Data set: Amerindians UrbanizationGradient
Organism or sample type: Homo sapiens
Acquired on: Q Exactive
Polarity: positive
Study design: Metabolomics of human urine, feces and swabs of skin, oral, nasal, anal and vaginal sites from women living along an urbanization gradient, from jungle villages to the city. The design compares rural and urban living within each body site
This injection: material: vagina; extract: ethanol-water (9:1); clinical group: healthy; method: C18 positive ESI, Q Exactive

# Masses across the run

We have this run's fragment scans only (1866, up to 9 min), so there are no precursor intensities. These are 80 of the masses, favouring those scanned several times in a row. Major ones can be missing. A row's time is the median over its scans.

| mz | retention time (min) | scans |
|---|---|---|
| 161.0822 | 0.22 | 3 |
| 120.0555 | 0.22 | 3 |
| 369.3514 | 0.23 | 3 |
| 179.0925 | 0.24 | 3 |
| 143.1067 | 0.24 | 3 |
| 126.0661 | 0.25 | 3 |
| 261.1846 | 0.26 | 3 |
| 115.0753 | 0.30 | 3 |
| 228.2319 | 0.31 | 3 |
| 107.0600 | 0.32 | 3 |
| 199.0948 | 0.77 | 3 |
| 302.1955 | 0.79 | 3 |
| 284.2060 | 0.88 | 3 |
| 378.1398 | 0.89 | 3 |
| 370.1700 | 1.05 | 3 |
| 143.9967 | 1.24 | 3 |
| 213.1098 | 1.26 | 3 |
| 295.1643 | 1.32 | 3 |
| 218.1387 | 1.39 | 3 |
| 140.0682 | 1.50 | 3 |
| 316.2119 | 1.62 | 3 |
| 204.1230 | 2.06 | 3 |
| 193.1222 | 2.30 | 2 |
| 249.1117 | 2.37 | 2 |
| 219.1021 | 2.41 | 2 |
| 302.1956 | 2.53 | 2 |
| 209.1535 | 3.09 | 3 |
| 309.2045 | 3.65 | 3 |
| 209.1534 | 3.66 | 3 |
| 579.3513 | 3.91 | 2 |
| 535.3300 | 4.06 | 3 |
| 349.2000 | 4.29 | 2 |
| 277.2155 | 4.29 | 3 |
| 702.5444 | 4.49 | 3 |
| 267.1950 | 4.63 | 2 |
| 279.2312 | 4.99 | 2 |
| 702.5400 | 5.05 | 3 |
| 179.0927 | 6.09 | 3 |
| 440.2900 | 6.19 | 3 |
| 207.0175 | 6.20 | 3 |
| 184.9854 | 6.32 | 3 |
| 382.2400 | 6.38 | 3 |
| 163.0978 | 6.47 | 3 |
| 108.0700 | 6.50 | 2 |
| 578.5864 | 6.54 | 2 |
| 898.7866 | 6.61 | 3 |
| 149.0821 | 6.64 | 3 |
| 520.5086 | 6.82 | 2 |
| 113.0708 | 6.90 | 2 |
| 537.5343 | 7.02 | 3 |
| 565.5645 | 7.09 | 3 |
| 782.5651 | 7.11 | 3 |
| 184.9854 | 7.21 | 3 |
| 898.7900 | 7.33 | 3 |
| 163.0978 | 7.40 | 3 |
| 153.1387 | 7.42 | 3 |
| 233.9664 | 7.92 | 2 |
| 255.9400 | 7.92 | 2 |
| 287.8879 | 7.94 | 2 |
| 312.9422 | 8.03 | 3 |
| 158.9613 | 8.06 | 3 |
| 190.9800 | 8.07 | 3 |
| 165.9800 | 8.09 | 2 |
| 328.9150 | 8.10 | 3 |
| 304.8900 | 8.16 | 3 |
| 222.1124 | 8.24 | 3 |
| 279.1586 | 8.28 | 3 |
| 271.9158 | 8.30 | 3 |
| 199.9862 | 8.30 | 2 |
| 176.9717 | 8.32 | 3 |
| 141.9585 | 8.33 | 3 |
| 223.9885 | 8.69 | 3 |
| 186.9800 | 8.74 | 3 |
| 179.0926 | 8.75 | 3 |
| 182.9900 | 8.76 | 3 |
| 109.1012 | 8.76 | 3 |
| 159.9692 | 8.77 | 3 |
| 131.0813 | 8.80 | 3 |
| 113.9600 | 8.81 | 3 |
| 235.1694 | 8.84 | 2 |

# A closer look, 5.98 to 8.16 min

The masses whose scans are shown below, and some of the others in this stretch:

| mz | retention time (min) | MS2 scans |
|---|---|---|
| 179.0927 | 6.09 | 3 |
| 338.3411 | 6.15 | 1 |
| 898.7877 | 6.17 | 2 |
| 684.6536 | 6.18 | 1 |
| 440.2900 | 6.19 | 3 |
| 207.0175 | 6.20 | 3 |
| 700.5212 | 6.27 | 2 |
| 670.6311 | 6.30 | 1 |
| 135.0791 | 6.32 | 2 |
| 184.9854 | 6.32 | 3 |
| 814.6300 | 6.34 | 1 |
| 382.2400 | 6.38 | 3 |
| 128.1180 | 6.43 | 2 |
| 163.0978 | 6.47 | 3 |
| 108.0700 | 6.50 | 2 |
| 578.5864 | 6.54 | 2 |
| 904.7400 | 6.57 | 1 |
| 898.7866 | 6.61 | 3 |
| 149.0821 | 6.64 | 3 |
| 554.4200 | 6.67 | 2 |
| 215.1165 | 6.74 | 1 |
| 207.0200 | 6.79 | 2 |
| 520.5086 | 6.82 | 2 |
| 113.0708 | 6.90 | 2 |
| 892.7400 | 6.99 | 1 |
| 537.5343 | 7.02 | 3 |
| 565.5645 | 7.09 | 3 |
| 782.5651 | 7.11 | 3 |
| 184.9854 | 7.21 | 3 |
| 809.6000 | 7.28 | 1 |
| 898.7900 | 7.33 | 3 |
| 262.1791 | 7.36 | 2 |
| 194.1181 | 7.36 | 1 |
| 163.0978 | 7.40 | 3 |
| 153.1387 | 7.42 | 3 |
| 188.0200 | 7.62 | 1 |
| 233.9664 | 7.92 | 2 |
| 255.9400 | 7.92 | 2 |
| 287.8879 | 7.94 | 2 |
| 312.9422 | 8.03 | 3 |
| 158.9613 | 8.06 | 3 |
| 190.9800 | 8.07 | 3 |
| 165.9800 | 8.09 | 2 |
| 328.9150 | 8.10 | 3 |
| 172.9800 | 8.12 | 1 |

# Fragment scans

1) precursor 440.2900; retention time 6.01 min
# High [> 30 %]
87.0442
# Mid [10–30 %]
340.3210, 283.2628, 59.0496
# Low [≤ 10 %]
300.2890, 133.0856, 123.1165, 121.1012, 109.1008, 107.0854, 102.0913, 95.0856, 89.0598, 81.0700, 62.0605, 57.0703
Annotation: By mass alone: 109.1008 C8H13+, 95.0856 C7H11+, 89.0598 C4H9O2+, 87.0442 C4H7O2+, 59.0496 C3H7O+. Candidate ion formulas, none certain: C24H43NO4P+, score 0.23; C26H38N3O3+, score 0.19.

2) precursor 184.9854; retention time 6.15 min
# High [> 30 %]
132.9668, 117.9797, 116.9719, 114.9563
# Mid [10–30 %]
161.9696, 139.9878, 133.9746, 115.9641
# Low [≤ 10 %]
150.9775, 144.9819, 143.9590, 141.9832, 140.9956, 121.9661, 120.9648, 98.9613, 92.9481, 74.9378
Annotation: Reads as inorganic or metal-containing ion.

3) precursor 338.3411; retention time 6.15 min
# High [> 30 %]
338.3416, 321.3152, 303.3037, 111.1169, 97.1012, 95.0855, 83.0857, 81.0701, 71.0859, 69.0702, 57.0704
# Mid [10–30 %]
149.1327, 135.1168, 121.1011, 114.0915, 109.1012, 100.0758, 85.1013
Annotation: Likely formula C22H43NO ([M+H]+, ion C22H44NO+). Likely class: Fatty Acyls.
Annotated peaks: 57.0704 C4H9+; 69.0702 C5H9+; 71.0859 C5H11+; 81.0701 C6H9+; 83.0857 C6H11+; 85.1013 C6H13+; 95.0855 C7H11+; 97.1012 C7H13+; 100.0758 C5H10NO+; 109.1012 C8H13+; 111.1169 C8H15+; 114.0915 C6H12NO+; 135.1168 C10H15+; 149.1327 C11H17+; 303.3037 C22H39+ (loss of H2O + NH3); 321.3152 C22H41O+ (loss of NH3); 338.3416 C22H44NO+ precursor

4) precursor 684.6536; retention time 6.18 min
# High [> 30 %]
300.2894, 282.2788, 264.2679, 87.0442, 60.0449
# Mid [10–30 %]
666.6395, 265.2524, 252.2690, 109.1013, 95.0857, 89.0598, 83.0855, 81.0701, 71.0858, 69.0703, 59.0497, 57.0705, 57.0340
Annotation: Ion formula probably C42H86NO5+. Another ion of the same compound would help confirm this.
Annotated peaks: 57.0340 C3H5O+; 57.0705 C4H9+; 59.0497 C3H7O+; 60.0449 C2H6NO+; 69.0703 C5H9+; 71.0858 C5H11+; 81.0701 C6H9+; 83.0855 C6H11+; 87.0442 C4H7O2+; 95.0857 C7H11+; 109.1013 C8H13+; 252.2690 C17H34N+; 264.2679 C18H34N+; 265.2524 C18H33O+; 282.2788 C18H36NO+; 300.2894 C18H38NO2+; 666.6395 C42H84NO4+ (loss of H2O)

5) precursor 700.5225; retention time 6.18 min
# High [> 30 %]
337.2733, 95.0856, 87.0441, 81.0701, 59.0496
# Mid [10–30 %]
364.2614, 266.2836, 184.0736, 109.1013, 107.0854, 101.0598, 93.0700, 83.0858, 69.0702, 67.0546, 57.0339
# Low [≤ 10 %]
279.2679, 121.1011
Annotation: Ion formula probably C39H75NO7P+. A better scan would help confirm this.
Annotated peaks: 57.0339 C3H5O+; 59.0496 C3H7O+; 67.0546 C5H7+; 69.0702 C5H9+; 81.0701 C6H9+; 83.0858 C6H11+; 87.0441 C4H7O2+; 93.0700 C7H9+; 95.0856 C7H11+; 101.0598 C5H9O2+; 107.0854 C8H11+; 109.1013 C8H13+; 184.0736 C5H15NO4P+; 266.2836 C18H36N+; 279.2679 C19H35O+; 337.2733 C21H37O3+

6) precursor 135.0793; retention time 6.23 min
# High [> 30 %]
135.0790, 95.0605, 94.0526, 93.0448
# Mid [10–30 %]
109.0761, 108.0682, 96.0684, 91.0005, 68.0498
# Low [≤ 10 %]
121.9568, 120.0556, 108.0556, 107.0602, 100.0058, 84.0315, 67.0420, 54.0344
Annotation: Precursor loses HCN to 108.0682. By mass alone: 107.0602 C6H7N2+, 95.0605 C5H7N2+, 93.0448 C5H5N2+, 68.0498 C4H6N+.

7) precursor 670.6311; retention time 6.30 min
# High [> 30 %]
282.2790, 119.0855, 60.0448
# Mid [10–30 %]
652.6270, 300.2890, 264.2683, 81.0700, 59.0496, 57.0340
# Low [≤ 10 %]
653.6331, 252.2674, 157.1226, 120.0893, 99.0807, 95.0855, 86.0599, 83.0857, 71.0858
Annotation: Likely formula C41H83NO5 ([M+H]+, ion C41H84NO5+). A better scan would help confirm this.
Annotated peaks: 57.0340 C3H5O+; 59.0496 C3H7O+; 60.0448 C2H6NO+; 71.0858 C5H11+; 81.0700 C6H9+; 86.0599 C4H8NO+; 95.0855 C7H11+; 99.0807 C6H11O+; 119.0855 C9H11+; 157.1226 C9H17O2+; 252.2674 C17H34N+; 264.2683 C18H34N+; 282.2790 C18H36NO+; 300.2890 C18H38NO2+; 652.6270 C41H82NO4+ (loss of H2O)

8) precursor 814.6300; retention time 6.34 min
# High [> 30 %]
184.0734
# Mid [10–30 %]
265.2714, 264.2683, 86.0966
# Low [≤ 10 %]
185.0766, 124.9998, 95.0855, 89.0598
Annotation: Level 3: PC 38:2 | C46H88NO8P | [M+H]+. Only the total of carbons and double bonds is known.
Annotated peaks: 86.0966 C5H12N+; 124.9998 C2H6O4P+; 184.0734 C5H15NO4P+; 264.2683 C18H34N+

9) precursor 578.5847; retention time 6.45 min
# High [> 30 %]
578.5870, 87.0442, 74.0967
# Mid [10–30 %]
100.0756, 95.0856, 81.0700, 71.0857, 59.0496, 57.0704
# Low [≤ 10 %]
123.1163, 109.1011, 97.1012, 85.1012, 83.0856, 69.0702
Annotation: Candidate ion formulas, none certain: C38H76NO2+, score 0.73. Assuming C38H76NO2+: assigned ions: 123.1163 C9H15+, 109.1011 C8H13+, 100.0756 C5H10NO+, 97.1012 C7H13+, 95.0856 C7H11+, 87.0442 C4H7O2+, 85.1012 C6H13+, 83.0856 C6H11+, 81.0700 C6H9+, 74.0967 C4H12N+, 71.0857 C5H11+, 69.0702 C5H9+, 59.0496 C3H7O+, 57.0704 C4H9+.

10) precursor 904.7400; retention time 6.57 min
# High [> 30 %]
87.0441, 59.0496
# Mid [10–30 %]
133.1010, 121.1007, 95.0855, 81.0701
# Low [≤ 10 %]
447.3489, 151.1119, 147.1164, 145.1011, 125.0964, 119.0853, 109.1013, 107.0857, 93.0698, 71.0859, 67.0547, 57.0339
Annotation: By mass alone: 133.1010 C10H13+, 125.0964 C8H13O+, 119.0853 C9H11+, 109.1013 C8H13+, 107.0857 C8H11+, 95.0855 C7H11+, 93.0698 C7H9+, 87.0441 C4H7O2+, 81.0701 C6H9+, 71.0859 C5H11+, 59.0496 C3H7O+, 57.0339 C3H5O+.

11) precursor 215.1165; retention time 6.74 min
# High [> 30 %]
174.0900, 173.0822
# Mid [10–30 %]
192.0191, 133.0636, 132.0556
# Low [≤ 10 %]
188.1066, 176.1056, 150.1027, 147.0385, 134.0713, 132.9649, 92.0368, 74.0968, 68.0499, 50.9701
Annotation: By mass alone: 74.0968 C4H12N+, 68.0499 C4H6N+.

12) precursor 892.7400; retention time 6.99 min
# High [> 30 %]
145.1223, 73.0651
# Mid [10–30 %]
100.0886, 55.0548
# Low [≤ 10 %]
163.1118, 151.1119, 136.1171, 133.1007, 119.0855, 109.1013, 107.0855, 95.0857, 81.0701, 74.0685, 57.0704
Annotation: Ion formula probably C57H98NO6+.
Annotated peaks: 55.0548 C4H7+; 57.0704 C4H9+; 73.0651 C4H9O+; 81.0701 C6H9+; 95.0857 C7H11+; 107.0855 C8H11+; 109.1013 C8H13+; 119.0855 C9H11+; 133.1007 C10H13+; 145.1223 C8H17O2+; 151.1119 C10H15O+; 163.1118 C11H15O+

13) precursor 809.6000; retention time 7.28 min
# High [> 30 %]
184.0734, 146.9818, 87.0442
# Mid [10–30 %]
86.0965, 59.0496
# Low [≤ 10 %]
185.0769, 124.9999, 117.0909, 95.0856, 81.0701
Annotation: By mass alone: 95.0856 C7H11+, 87.0442 C4H7O2+, 86.0965 C5H12N+, 81.0701 C6H9+, 59.0496 C3H7O+.

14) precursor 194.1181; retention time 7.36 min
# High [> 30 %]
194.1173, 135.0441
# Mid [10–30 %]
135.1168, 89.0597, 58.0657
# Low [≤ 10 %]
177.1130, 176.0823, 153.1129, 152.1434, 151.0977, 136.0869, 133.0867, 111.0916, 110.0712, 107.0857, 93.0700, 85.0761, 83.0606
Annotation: Ion formula probably C11H16NO2+. A better scan would help confirm this.
Annotated peaks: 58.0657 C3H8N+; 93.0700 C7H9+; 107.0857 C8H11+ (loss of C3H5NO2); 135.0441 C8H7O2+ (loss of C3H9N); 135.1168 C10H15+ (loss of CHNO2); 194.1173 C11H16NO2+ precursor

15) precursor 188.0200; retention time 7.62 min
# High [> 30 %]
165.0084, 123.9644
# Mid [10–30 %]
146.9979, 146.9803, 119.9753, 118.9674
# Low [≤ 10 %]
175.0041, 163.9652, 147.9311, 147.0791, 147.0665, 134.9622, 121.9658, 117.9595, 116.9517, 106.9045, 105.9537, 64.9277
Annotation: Reads as inorganic or metal-containing ion.

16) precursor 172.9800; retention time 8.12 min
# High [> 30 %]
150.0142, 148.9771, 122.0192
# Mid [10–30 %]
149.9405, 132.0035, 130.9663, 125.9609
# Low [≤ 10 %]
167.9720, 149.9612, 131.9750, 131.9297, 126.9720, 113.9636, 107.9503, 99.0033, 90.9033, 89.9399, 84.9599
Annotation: Reads as inorganic or metal-containing ion.

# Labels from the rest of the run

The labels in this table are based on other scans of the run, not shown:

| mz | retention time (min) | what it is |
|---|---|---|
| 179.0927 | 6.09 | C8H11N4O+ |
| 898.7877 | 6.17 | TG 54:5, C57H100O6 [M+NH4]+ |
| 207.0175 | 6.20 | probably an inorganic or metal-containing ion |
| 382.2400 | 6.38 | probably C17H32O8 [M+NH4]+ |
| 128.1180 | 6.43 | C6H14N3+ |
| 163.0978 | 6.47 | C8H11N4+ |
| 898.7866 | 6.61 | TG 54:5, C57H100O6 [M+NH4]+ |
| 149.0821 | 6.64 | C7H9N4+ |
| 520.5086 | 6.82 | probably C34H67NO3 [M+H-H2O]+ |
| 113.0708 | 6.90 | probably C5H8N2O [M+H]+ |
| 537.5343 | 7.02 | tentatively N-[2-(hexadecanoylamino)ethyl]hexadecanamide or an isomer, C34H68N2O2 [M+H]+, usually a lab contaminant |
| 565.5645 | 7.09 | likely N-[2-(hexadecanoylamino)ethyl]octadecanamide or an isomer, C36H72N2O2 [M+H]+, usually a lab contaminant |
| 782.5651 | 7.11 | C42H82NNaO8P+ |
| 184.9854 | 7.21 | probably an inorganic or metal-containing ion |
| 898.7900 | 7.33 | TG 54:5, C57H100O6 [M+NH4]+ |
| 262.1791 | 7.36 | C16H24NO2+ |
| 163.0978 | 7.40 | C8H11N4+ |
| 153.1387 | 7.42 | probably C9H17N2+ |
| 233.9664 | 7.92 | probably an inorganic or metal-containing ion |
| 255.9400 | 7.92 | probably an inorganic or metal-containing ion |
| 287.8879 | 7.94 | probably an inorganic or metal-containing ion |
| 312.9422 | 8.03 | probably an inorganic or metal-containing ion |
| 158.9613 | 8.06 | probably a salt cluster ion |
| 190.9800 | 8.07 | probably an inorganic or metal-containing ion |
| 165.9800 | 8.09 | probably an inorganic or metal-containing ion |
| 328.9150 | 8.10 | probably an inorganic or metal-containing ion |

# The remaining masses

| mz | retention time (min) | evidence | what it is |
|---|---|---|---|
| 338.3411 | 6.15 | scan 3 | probably C22H43NO [M+H]+ |
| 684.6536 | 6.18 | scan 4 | tentatively C42H86NO5+ |
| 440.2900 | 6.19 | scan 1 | no label |
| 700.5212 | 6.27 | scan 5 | tentatively C39H75NO7P+ |
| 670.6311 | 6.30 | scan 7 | probably C41H83NO5 [M+H]+ |
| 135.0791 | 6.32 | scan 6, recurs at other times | no label (perhaps background, or a peak's tail) |
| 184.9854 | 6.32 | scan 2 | probably an inorganic or metal-containing ion |
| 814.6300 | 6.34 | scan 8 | PC 38:2, C46H88NO8P [M+H]+ |
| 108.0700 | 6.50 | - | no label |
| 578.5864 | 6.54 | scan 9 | no label |
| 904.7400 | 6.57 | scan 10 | no label |
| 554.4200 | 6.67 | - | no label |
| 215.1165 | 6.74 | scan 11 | no label |
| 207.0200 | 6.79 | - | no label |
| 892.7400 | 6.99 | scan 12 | tentatively C57H98NO6+ |
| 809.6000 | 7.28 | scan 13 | no label |
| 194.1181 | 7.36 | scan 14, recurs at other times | tentatively C11H16NO2+ (perhaps background, or a peak's tail) |
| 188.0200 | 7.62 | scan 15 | probably an inorganic or metal-containing ion |
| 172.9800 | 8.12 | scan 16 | probably an inorganic or metal-containing ion |